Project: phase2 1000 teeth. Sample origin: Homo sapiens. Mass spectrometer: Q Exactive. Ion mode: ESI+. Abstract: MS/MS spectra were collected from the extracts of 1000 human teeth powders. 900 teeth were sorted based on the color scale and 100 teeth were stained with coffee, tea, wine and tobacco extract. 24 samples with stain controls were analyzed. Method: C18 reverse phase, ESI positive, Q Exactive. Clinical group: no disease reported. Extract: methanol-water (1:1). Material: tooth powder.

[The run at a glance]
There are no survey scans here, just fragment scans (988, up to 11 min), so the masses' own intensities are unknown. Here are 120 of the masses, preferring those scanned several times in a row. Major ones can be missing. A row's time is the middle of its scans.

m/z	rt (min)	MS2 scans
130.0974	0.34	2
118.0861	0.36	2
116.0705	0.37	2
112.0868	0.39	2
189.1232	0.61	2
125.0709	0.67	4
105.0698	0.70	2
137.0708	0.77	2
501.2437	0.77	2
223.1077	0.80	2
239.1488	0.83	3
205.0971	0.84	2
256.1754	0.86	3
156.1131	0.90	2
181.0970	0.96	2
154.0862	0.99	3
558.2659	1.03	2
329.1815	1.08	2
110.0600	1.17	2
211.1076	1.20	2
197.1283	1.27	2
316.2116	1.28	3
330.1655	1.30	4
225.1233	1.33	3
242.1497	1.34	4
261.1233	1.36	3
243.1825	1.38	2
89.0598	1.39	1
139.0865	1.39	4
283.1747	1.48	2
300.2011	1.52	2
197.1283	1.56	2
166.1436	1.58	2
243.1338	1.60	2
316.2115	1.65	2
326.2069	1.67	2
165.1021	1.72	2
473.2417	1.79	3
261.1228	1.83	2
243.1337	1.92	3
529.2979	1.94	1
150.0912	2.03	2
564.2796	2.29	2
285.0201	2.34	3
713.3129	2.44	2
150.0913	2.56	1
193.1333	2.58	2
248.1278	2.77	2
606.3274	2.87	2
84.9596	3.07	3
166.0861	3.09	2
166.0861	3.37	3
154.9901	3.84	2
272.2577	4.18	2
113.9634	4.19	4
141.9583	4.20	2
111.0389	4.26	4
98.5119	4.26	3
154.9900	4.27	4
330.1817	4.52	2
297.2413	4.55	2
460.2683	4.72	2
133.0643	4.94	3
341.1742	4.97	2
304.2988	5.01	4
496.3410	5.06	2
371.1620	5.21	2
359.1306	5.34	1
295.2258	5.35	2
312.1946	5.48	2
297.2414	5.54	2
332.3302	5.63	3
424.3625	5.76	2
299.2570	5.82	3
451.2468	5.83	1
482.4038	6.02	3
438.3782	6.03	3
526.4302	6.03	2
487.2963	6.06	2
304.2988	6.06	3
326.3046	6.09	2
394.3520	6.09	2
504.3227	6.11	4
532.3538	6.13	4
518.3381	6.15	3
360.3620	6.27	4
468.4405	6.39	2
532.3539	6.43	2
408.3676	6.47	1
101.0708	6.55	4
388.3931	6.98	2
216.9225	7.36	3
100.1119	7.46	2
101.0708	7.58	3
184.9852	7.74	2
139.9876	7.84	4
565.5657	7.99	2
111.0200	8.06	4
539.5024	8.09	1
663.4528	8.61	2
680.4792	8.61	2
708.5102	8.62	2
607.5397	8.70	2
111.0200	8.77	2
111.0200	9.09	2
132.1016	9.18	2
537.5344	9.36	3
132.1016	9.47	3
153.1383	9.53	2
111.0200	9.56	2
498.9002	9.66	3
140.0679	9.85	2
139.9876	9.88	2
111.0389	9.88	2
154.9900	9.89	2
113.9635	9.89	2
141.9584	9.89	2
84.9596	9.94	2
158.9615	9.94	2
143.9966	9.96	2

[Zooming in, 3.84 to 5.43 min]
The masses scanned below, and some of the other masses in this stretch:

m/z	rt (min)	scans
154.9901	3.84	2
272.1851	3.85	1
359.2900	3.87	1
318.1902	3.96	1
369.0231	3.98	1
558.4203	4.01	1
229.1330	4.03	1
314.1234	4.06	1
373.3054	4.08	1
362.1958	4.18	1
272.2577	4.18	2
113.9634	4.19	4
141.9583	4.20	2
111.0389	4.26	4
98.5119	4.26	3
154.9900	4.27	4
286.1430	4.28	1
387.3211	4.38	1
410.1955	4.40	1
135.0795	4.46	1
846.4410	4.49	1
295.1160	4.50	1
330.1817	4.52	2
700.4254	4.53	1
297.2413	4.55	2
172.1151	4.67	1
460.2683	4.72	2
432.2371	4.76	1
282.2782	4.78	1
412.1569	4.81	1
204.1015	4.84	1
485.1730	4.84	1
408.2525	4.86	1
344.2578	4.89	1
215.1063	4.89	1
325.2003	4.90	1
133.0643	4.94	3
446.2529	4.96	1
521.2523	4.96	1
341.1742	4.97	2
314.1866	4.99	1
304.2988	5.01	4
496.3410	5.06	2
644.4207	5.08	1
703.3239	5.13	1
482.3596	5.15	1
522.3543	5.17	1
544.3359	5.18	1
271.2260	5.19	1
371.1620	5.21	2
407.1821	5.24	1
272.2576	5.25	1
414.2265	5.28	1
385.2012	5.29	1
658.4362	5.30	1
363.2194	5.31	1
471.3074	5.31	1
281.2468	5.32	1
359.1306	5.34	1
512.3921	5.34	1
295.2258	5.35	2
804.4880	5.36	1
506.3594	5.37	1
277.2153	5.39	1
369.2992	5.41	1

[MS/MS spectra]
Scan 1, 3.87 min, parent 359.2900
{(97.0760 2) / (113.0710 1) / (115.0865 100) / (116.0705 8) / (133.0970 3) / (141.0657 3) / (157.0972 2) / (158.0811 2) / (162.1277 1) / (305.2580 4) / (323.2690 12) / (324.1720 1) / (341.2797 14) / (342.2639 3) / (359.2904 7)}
Likely 3-hydroxytetradecanoyl ornithine, CCCCCCCCCCCC(O)CC(=O)NC(CCCN)C(=O)O or a close isomer (C19H38N2O4, [M+H]+). Class: Carboxylic acids and derivatives.
Annotated peaks:
  115.0865 C5H11N2O+
  116.0705 C5H10NO2+
  323.2690 C19H35N2O2+ (loss of 2 H2O)
  341.2797 C19H37N2O3+ (loss of H2O)
  359.2904 C19H39N2O4+ precursor

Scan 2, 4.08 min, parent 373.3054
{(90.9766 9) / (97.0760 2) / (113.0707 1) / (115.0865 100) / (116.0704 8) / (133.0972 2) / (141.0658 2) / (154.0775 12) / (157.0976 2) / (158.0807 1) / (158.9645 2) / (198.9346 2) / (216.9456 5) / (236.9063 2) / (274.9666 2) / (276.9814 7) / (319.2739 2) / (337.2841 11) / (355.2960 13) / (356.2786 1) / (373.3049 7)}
C20H41N2O4+; most likely C20H40N2O4 as [M+H]+. No structure assigned. Class: Carboxylic acids and derivatives.
Annotated peaks:
  115.0865 C5H11N2O+
  116.0704 C5H10NO2+
  154.0775 C12H10+•
  337.2841 C20H37N2O2+ (loss of 2 H2O)
  355.2960 C20H39N2O3+ (loss of H2O)
  373.3049 C20H41N2O4+ precursor

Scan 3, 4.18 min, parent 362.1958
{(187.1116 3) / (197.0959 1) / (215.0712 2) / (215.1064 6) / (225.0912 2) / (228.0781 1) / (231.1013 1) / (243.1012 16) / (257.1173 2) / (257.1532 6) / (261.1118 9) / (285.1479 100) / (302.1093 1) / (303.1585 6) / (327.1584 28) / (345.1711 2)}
The ion is C20H28NO5+.
Annotated peaks:
  215.1064 C14H15O2+ (loss of C6H13NO3)
  243.1012 C15H15O3+ (loss of C5H13NO2)
  257.1532 C17H21O2+ (loss of C3H7NO3)
  261.1118 C15H17O4+ (loss of C5H11NO)
  285.1479 C18H21O3+ (loss of C2H7NO2)
  303.1585 C18H23O4+ (loss of C2H5NO)
  327.1584 C20H23O4+ (loss of H2O + NH3)

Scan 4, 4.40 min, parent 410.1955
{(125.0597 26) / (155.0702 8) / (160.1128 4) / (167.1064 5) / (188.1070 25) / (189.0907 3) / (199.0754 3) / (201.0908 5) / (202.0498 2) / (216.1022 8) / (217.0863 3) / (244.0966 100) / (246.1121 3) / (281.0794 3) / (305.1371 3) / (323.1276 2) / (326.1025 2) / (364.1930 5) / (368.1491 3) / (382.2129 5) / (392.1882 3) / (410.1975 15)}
C24H28NO5+; most likely C24H27NO5 as [M+H]+. No structure assigned.
Annotated peaks:
  125.0597 C7H9O2+
  155.0702 C8H11O3+
  167.1064 C10H15O2+
  188.1070 C12H14NO+
  201.0908 C13H13O2+
  216.1022 C13H14NO2+ (loss of C11H14O3)
  244.0966 C14H14NO3+ (loss of C10H14O2)
  410.1975 C24H28NO5+ precursor

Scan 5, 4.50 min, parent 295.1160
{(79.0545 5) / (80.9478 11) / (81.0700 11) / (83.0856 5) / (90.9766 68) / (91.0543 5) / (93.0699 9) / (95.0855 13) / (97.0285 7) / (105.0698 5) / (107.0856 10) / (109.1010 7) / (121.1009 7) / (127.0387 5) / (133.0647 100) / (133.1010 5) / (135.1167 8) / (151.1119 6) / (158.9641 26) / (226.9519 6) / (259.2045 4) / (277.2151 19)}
The ion is C15H19O6+.
Annotated peaks:
  79.0545 C6H7+
  81.0700 C6H9+
  83.0856 C6H11+
  91.0543 C7H7+
  93.0699 C7H9+
  95.0855 C7H11+
  97.0285 C5H5O2+ (loss of C10H14O4)
  105.0698 C8H9+ (loss of C7H10O6)
  107.0856 C8H11+ (loss of C7H8O6)
  109.1010 C8H13+ (loss of C7H6O6)
  121.1009 C9H13+ (loss of C6H6O6)
  127.0387 C6H7O3+ (loss of C9H12O3)
  133.0647 C9H9O+ (loss of C6H10O5)
  133.1010 C10H13+ (loss of C5H6O6)
  135.1167 C10H15+ (loss of C5H4O6)
  151.1119 C10H15O+ (loss of C5H4O5)

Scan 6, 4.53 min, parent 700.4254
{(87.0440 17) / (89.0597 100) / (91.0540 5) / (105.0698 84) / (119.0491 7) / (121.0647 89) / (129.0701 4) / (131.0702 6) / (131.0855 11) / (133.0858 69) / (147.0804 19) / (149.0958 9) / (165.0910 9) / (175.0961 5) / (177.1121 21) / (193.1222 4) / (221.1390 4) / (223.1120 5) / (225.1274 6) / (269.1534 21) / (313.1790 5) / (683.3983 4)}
C36H62NO12+; most likely C36H58O12 as [M+NH4]+. No structure assigned.
Annotated peaks:
  87.0440 C4H7O2+
  89.0597 C4H9O2+
  91.0540 C7H7+
  105.0698 C8H9+
  119.0491 C8H7O+
  121.0647 C8H9O+
  131.0702 C6H11O3+
  131.0855 C10H11+
  133.0858 C6H13O3+
  147.0804 C10H11O+
  149.0958 C10H13O+
  165.0910 C10H13O2+
  175.0961 C8H15O4+
  177.1121 C8H17O4+
  223.1120 C16H15O+
  225.1274 C16H17O+
  269.1534 C18H21O2+
  313.1790 C20H25O3+
  683.3983 C36H59O12+ (loss of NH3)

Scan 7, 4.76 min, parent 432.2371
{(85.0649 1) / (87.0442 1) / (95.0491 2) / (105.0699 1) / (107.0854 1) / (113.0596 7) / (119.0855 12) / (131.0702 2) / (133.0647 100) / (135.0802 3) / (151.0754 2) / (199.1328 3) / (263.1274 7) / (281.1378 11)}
The ion is C24H34NO6+. Class: Benzene and substituted derivatives.
Annotated peaks:
  113.0596 C6H9O2+
  119.0855 C9H11+
  133.0647 C9H9O+
  263.1274 C15H19O4+ (loss of C9H15NO2)
  281.1378 C15H21O5+ (loss of C9H13NO)

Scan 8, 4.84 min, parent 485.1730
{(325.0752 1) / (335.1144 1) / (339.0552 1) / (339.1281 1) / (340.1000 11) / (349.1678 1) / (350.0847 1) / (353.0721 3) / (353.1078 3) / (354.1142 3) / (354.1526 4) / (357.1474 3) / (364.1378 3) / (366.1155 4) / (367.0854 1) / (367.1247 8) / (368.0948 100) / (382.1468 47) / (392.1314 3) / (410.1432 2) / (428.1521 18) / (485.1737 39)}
C25H29N2O6S+; most likely C25H28N2O6S as [M+H]+. No structure assigned. Class: Carboxylic acids and derivatives.
Annotated peaks:
  340.1000 C19H18NO3S+ (loss of C6H11NO3)
  354.1526 C21H24NO2S+ (loss of C4H5NO4)
  366.1155 C21H20NO3S+ (loss of C4H9NO3)
  367.1247 C24H19N2S+
  368.0948 C20H18NO4S+ (loss of C5H11NO2)
  382.1468 C22H24NO3S+ (loss of C3H5NO3)
  428.1521 C23H26NO5S+ (loss of C2H3NO)
  485.1737 C25H29N2O6S+ precursor

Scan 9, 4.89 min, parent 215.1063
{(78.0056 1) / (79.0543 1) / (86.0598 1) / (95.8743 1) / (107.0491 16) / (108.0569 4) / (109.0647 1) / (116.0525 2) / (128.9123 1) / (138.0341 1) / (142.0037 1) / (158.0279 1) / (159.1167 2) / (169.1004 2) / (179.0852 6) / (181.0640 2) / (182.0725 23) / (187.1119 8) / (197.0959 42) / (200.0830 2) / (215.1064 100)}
The ion is C14H15O2+.
Annotated peaks:
  107.0491 C7H7O+ (loss of C7H8O)
  108.0569 C7H8O+•
  159.1167 C12H15+ (loss of C2O2)
  169.1004 C13H13+ (loss of CH2O2)
  179.0852 C14H11+ (loss of 2 H2O)
  181.0640 C13H9O+
  182.0725 C13H10O+•
  187.1119 C13H15O+ (loss of CO)
  197.0959 C14H13O+ (loss of H2O)
  215.1064 C14H15O2+ precursor

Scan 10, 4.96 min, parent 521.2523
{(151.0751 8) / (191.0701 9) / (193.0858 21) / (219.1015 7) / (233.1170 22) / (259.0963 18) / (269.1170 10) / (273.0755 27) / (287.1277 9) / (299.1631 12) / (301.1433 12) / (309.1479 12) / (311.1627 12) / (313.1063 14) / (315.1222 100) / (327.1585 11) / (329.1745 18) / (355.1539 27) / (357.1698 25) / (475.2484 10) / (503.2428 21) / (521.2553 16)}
The ion is C31H37O7+.
Annotated peaks:
  151.0751 C9H11O2+
  191.0701 C11H11O3+
  193.0858 C11H13O3+
  219.1015 C13H15O3+
  233.1170 C14H17O3+
  259.0963 C15H15O4+
  269.1170 C17H17O3+
  273.0755 C15H13O5+
  287.1277 C17H19O4+
  299.1631 C19H23O3+
  301.1433 C18H21O4+
  309.1479 C20H21O3+
  311.1627 C20H23O3+
  313.1063 C18H17O5+
  315.1222 C18H19O5+
  327.1585 C20H23O4+ (loss of C11H14O3)
  329.1745 C20H25O4+ (loss of C11H12O3)
  355.1539 C21H23O5+ (loss of C10H14O2)
  357.1698 C21H25O5+ (loss of C10H12O2)
  475.2484 C30H35O5+ (loss of CH2O2)
  503.2428 C31H35O6+ (loss of H2O)
  521.2553 C31H37O7+ precursor

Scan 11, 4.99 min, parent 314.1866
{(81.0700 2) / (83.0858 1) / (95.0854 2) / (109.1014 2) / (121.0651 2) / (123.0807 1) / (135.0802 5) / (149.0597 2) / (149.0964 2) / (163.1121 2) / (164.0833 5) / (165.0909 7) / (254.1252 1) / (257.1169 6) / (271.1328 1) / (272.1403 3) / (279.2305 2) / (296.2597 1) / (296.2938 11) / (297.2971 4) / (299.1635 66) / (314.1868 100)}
Candidate ion formulas, none certain: C18H24N3O2+, score 0.10. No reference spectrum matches.

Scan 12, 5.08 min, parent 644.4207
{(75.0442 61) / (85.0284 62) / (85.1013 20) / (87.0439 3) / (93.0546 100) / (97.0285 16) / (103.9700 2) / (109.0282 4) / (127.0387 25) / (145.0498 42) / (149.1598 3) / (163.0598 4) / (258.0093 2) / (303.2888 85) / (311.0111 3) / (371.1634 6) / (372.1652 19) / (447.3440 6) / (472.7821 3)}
C30H62NO13+; most likely C30H58O13 as [M+NH4]+. No structure assigned. Class: Glycerolipids.
Possible structures for C30H58O13 [M+NH4]+ (probability):
  CCCCCCCCCCCCCCCOCC(O)COC1OC(CO)C(O)C(OC2OC(CO)C(O)C(O)C2O)C1O 0.13
  GGL 2, CCC(C)CCCCCCCCCCCOCC(O)COC1OC(CO)C(O)C(OC2OC(CO)C(O)C(O)C2O)C1O 0.11
  other 0.76
Annotated peaks:
  75.0442 C3H7O2+
  85.0284 C4H5O2+
  85.1013 C6H13+
  93.0546 C3H9O3+
  97.0285 C5H5O2+
  109.0282 C6H5O2+
  127.0387 C6H7O3+
  145.0498 C6H9O4+
  163.0598 C6H11O5+
  303.2888 C18H39O3+

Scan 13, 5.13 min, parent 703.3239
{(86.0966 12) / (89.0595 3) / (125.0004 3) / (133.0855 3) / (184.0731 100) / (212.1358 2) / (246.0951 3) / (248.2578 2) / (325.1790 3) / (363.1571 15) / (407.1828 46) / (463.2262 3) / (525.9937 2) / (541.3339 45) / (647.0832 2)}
Small ions: 86.0966 C5H12N+. Candidate ion formulas, none certain: C36H51N2O10S+, score 0.08. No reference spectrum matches.

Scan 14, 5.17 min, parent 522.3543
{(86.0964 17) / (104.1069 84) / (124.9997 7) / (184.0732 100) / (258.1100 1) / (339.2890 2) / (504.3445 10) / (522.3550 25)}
[M+H]+ of LPC 18:1, C26H52NO7P (rule-based lipid annotation).
Annotated peaks:
  86.0964 C5H12N+
  104.1069 C5H14NO+
  124.9997 C2H6O4P+
  184.0732 C5H15NO4P+
  504.3445 C26H51NO6P+ (loss of H2O)
  522.3550 C26H53NO7P+ precursor

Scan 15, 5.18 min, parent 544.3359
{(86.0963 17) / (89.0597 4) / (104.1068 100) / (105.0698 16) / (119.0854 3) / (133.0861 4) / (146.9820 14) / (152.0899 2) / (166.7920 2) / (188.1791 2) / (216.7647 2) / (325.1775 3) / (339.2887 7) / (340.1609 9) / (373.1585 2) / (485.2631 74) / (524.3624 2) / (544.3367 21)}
Elutes with scan 14, and together they fit one molecule, C26H52NO7P, as [M+H]+ there and [M+Na]+ here. C26H52NO7P, seen as [M+Na]+: LPC 18:1. Double-bond position and branching are not determined. Belongs to lysophosphatidylcholine.
Annotated peaks:
  86.0963 C5H12N+
  104.1068 C5H14NO+
  146.9820 C2H5NaO4P+
  339.2887 C21H39O3+
  485.2631 C23H43NaO7P+ (loss of C3H9N)
  544.3367 C26H52NNaO7P+ precursor

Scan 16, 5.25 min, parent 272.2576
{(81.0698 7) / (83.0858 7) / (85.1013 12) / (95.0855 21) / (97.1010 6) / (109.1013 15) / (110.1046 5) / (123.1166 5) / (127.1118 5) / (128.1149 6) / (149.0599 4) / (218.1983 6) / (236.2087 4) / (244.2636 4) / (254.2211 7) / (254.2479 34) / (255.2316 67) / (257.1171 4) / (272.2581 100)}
Tentative: Myristoyl Ethanolamide (C16H33NO2, [M+H]+), CCCCCCCCCCCCCC(=O)NCCO, or a close isomer. Chain, branch and double-bond positions are not determined. Class: Organonitrogen compounds.
Annotated peaks:
  81.0698 C6H9+
  83.0858 C6H11+ (loss of C10H23NO2)
  85.1013 C6H13+ (loss of C10H21NO2)
  95.0855 C7H11+
  97.1010 C7H13+ (loss of C9H21NO2)
  109.1013 C8H13+
  123.1166 C9H15+
  254.2479 C16H32NO+ (loss of H2O)
  255.2316 C16H31O2+ (loss of NH3)
  272.2581 C16H34NO2+ precursor

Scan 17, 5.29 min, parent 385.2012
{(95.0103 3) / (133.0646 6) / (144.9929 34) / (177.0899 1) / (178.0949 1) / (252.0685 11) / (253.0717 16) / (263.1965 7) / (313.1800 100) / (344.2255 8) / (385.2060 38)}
Best ion formula, uncertain: C18H34NaO5S+.
Possible structures for C18H34O5S [M+Na]+ (probability):
  CCCCCCCCCCCCOC(=O)CCS(=O)CCC(=O)O (in silico) 0.13
  other 0.87
Annotated peaks:
  133.0646 C9H9O+
  144.9929 C3H6NaO3S+
  313.1800 C15H30NaO3S+ (loss of C3H4O2)
  385.2060 C18H34NaO5S+ precursor

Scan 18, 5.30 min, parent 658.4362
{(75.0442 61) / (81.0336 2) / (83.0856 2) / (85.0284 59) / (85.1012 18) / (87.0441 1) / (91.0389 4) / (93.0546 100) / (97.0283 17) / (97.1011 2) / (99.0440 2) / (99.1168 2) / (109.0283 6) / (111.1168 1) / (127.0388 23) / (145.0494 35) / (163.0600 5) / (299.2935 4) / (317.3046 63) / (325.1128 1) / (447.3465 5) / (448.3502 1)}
Best ion formula, uncertain: C31H64NO13+.
Annotated peaks:
  75.0442 C3H7O2+
  85.0284 C4H5O2+
  85.1012 C6H13+
  93.0546 C3H9O3+
  97.0283 C5H5O2+
  109.0283 C6H5O2+
  127.0388 C6H7O3+
  145.0494 C6H9O4+
  163.0600 C6H11O5+
  317.3046 C19H41O3+
  447.3465 C28H47O4+

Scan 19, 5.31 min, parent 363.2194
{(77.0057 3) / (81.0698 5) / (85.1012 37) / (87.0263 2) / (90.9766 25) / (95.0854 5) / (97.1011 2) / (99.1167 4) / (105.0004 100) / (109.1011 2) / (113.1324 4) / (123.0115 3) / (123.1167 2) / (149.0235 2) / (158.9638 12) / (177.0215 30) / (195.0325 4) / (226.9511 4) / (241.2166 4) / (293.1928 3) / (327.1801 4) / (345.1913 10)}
C18H35O5S+; most likely C18H34O5S as [M+H]+. No structure assigned. Class: Carboxylic acids and derivatives.
Possible structures for C18H34O5S [M+H]+ (probability):
  CCCCCCCCCCCCOC(=O)CCS(=O)CCC(=O)O (in silico) 0.12
  other 0.88
Annotated peaks:
  81.0698 C6H9+
  85.1012 C6H13+
  95.0854 C7H11+
  99.1167 C7H15+
  105.0004 C3H5O2S+
  177.0215 C6H9O4S+ (loss of C12H26O)
  195.0325 C6H11O5S+ (loss of C12H24)

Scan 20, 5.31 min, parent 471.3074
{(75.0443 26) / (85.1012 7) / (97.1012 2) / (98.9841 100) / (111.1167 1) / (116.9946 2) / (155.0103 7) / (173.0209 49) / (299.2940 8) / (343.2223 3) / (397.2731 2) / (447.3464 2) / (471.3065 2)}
A weak lead: LPG O-16:0, C22H47O8P, [M+H]+.
Annotated peaks:
  75.0443 C3H7O2+
  85.1012 C6H13+
  98.9841 H4O4P+
  155.0103 C3H8O5P+
  173.0209 C3H10O6P+
  299.2940 C19H39O2+ (loss of C3H9O6P)
  471.3065 C22H48O8P+ precursor

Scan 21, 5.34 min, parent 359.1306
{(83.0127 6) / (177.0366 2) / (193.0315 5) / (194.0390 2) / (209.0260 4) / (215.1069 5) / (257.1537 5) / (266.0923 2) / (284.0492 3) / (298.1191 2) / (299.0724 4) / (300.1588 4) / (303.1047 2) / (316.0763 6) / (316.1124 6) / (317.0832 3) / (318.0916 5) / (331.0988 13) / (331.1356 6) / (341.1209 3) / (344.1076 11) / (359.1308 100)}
Best formula C20H22O4S as [M+H]+; not identified further.
Annotated peaks:
  83.0127 C4H3O2+
  177.0366 C10H9OS+ (loss of C10H14O3)
  193.0315 C10H9O2S+ (loss of C10H14O2)
  194.0390 C10H10O2S+•
  209.0260 C10H9O3S+ (loss of C10H14O)
  215.1069 C14H15O2+ (loss of C6H8O2S)
  257.1537 C17H21O2+ (loss of C3H2O2S)
  266.0923 C17H14O3+•
  284.0492 C16H12O3S+•
  298.1191 C18H18O4+•
  299.0724 C17H15O3S+ (loss of C3H8O)
  303.1047 C17H19O3S+ (loss of C3H4O)
  316.0763 C17H16O4S+•
  316.1124 C18H20O3S+•
  317.0832 C17H17O4S+ (loss of C3H6)
  318.0916 C17H18O4S+•
  331.0988 C18H19O4S+ (loss of C2H4)
  331.1356 C19H23O3S+ (loss of CO)
  341.1209 C20H21O3S+ (loss of H2O)
  344.1076 C19H20O4S+•
  359.1308 C20H23O4S+ precursor

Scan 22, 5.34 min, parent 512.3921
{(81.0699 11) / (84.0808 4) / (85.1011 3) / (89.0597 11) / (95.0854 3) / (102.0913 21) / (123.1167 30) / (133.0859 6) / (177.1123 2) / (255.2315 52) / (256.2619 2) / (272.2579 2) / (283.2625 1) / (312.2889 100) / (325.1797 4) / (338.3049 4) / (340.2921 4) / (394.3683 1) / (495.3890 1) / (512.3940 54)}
C29H54NO6+; most likely C29H53NO6 as [M+H]+. No structure assigned.
Possible structures for C29H53NO6 [M+H]+ (probability):
  CCCCCCCCCCCCCC(=O)OCCN1C(C)(C)CC(OC(=O)CCC(=O)O)CC1(C)C (in silico) 0.17
  other 0.83
Annotated peaks:
  81.0699 C6H9+
  84.0808 C5H10N+
  102.0913 C5H12NO+
  123.1167 C9H15+
  255.2315 C16H31O2+
  312.2889 C19H38NO2+
  338.3049 C21H40NO2+ (loss of C8H14O4)
  512.3940 C29H54NO6+ precursor

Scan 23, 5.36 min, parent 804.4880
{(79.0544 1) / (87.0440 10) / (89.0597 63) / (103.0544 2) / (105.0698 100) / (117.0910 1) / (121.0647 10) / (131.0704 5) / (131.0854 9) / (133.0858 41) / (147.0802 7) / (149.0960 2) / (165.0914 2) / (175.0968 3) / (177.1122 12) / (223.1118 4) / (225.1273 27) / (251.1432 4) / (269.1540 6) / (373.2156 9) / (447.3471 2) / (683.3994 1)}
C44H70NO12+; most likely C44H66O12 as [M+NH4]+. No structure assigned.
Annotated peaks:
  87.0440 C4H7O2+
  105.0698 C8H9+
  121.0647 C8H9O+
  131.0704 C6H11O3+
  131.0854 C10H11+
  147.0802 C10H11O+
  225.1273 C16H17O+
  251.1432 C18H19O+
  269.1540 C18H21O2+
  373.2156 C26H29O2+

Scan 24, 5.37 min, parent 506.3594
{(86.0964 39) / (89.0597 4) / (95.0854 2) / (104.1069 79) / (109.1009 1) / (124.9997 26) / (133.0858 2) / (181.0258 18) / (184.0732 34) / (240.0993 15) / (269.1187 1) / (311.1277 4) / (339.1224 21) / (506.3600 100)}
Lipid LPC O-18:2 (C26H52NO6P, [M+H]+); chains and positions are not fixed.
Annotated peaks:
  86.0964 C5H12N+
  104.1069 C5H14NO+
  124.9997 C2H6O4P+
  181.0258 C5H10O5P+
  184.0732 C5H15NO4P+
  240.0993 C8H19NO5P+
  506.3600 C26H53NO6P+ precursor

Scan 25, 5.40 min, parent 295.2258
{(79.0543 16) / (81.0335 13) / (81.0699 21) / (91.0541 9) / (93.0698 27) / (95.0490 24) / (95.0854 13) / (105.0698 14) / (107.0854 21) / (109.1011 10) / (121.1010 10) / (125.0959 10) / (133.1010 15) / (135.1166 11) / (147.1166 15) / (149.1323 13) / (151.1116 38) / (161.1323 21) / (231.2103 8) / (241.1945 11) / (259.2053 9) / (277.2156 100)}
A weak lead: FA 18:3;O, C18H30O3, [M+H]+.
Annotated peaks:
  79.0543 C6H7+
  81.0335 C5H5O+
  81.0699 C6H9+
  91.0541 C7H7+
  93.0698 C7H9+
  95.0490 C6H7O+
  95.0854 C7H11+
  105.0698 C8H9+ (loss of C10H22O3)
  107.0854 C8H11+ (loss of C10H20O3)
  109.1011 C8H13+ (loss of C10H18O3)
  121.1010 C9H13+ (loss of C9H18O3)
  125.0959 C8H13O+ (loss of C10H18O2)
  133.1010 C10H13+ (loss of C8H18O3)
  135.1166 C10H15+ (loss of C8H16O3)
  147.1166 C11H15+ (loss of C7H16O3)
  149.1323 C11H17+ (loss of C7H14O3)
  151.1116 C10H15O+ (loss of C8H16O2)
  161.1323 C12H17+ (loss of C6H14O3)
  231.2103 C17H27+ (loss of CH2O2 + H2O)
  241.1945 C18H25+ (loss of 3 H2O)
  259.2053 C18H27O+ (loss of 2 H2O)
  277.2156 C18H29O2+ (loss of H2O)

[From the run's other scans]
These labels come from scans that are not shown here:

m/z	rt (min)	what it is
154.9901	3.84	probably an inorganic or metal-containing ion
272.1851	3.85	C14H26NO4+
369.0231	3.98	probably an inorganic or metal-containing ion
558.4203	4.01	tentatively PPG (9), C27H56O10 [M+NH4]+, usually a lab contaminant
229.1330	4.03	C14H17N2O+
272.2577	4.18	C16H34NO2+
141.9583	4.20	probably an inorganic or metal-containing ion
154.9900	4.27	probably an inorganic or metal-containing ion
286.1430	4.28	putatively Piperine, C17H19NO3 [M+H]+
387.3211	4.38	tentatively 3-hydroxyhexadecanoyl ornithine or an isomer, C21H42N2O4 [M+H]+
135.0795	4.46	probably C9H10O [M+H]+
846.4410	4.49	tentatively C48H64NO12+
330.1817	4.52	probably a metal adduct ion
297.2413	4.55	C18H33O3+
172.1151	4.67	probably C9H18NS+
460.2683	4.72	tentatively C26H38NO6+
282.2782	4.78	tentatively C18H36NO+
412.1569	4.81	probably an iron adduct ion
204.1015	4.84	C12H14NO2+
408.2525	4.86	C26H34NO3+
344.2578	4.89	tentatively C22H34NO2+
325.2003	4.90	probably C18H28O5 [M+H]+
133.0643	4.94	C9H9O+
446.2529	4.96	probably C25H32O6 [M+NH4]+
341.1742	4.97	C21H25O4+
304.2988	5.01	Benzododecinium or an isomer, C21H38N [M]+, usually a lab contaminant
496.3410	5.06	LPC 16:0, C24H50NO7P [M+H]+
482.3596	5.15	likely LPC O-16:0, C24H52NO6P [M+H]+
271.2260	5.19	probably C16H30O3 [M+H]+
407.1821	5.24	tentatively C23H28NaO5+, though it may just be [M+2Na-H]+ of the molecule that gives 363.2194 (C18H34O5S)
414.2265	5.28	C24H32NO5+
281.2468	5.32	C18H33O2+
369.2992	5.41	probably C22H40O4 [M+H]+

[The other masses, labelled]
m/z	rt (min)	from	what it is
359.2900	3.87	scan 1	likely 3-hydroxytetradecanoyl ornithine or an isomer, C19H38N2O4 [M+H]+
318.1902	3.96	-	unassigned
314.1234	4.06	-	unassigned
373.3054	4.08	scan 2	probably C20H40N2O4 [M+H]+
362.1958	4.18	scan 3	C20H28NO5+
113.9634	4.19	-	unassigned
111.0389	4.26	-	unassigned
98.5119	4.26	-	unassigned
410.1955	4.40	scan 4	probably C24H27NO5 [M+H]+
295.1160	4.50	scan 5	C15H19O6+
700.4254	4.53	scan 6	probably C36H58O12 [M+NH4]+
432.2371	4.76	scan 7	C24H34NO6+
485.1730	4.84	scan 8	probably C25H28N2O6S [M+H]+
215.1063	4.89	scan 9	C14H15O2+
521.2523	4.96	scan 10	C31H37O7+
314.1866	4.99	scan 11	unassigned
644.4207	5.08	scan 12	probably C30H58O13 [M+NH4]+
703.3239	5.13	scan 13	unassigned
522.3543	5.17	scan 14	LPC 18:1, C26H52NO7P [M+H]+
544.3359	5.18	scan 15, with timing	probably [M+Na]+ of the molecule that gives 522.3543 (LPC 18:1)
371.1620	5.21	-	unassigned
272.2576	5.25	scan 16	tentatively Myristoyl Ethanolamide or an isomer, C16H33NO2 [M+H]+
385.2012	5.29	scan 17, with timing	probably [M+Na]+ of the molecule that gives 363.2194 (C18H34O5S)
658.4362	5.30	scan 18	tentatively C31H64NO13+
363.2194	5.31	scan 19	probably C18H34O5S [M+H]+
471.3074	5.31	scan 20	tentatively LPG O-16:0, C22H47O8P [M+H]+
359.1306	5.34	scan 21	probably C20H22O4S [M+H]+
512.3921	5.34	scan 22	probably C29H53NO6 [M+H]+
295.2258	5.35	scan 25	tentatively FA 18:3;O, C18H30O3 [M+H]+
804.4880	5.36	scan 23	probably C44H66O12 [M+NH4]+
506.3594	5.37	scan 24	LPC O-18:2, C26H52NO6P [M+H]+
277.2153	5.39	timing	probably [M+H-H2O]+ of the molecule that gives 295.2258 (tentatively FA 18:3;O)

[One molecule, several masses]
- At 5.17 min, 2 masses probably come from one molecule, LPC 18:1 (C26H52NO7P): 522.3543 [M+H]+ and 544.3359 [M+Na]+.
- At 5.31 min, 2 masses probably come from one molecule, C18H34O5S: 363.2194 [M+H]+ and 385.2012 [M+Na]+.
- At 5.35 min, 2 masses probably come from one molecule, tentatively FA 18:3;O (C18H30O3): 295.2258 [M+H]+ and 277.2153 [M+H-H2O]+.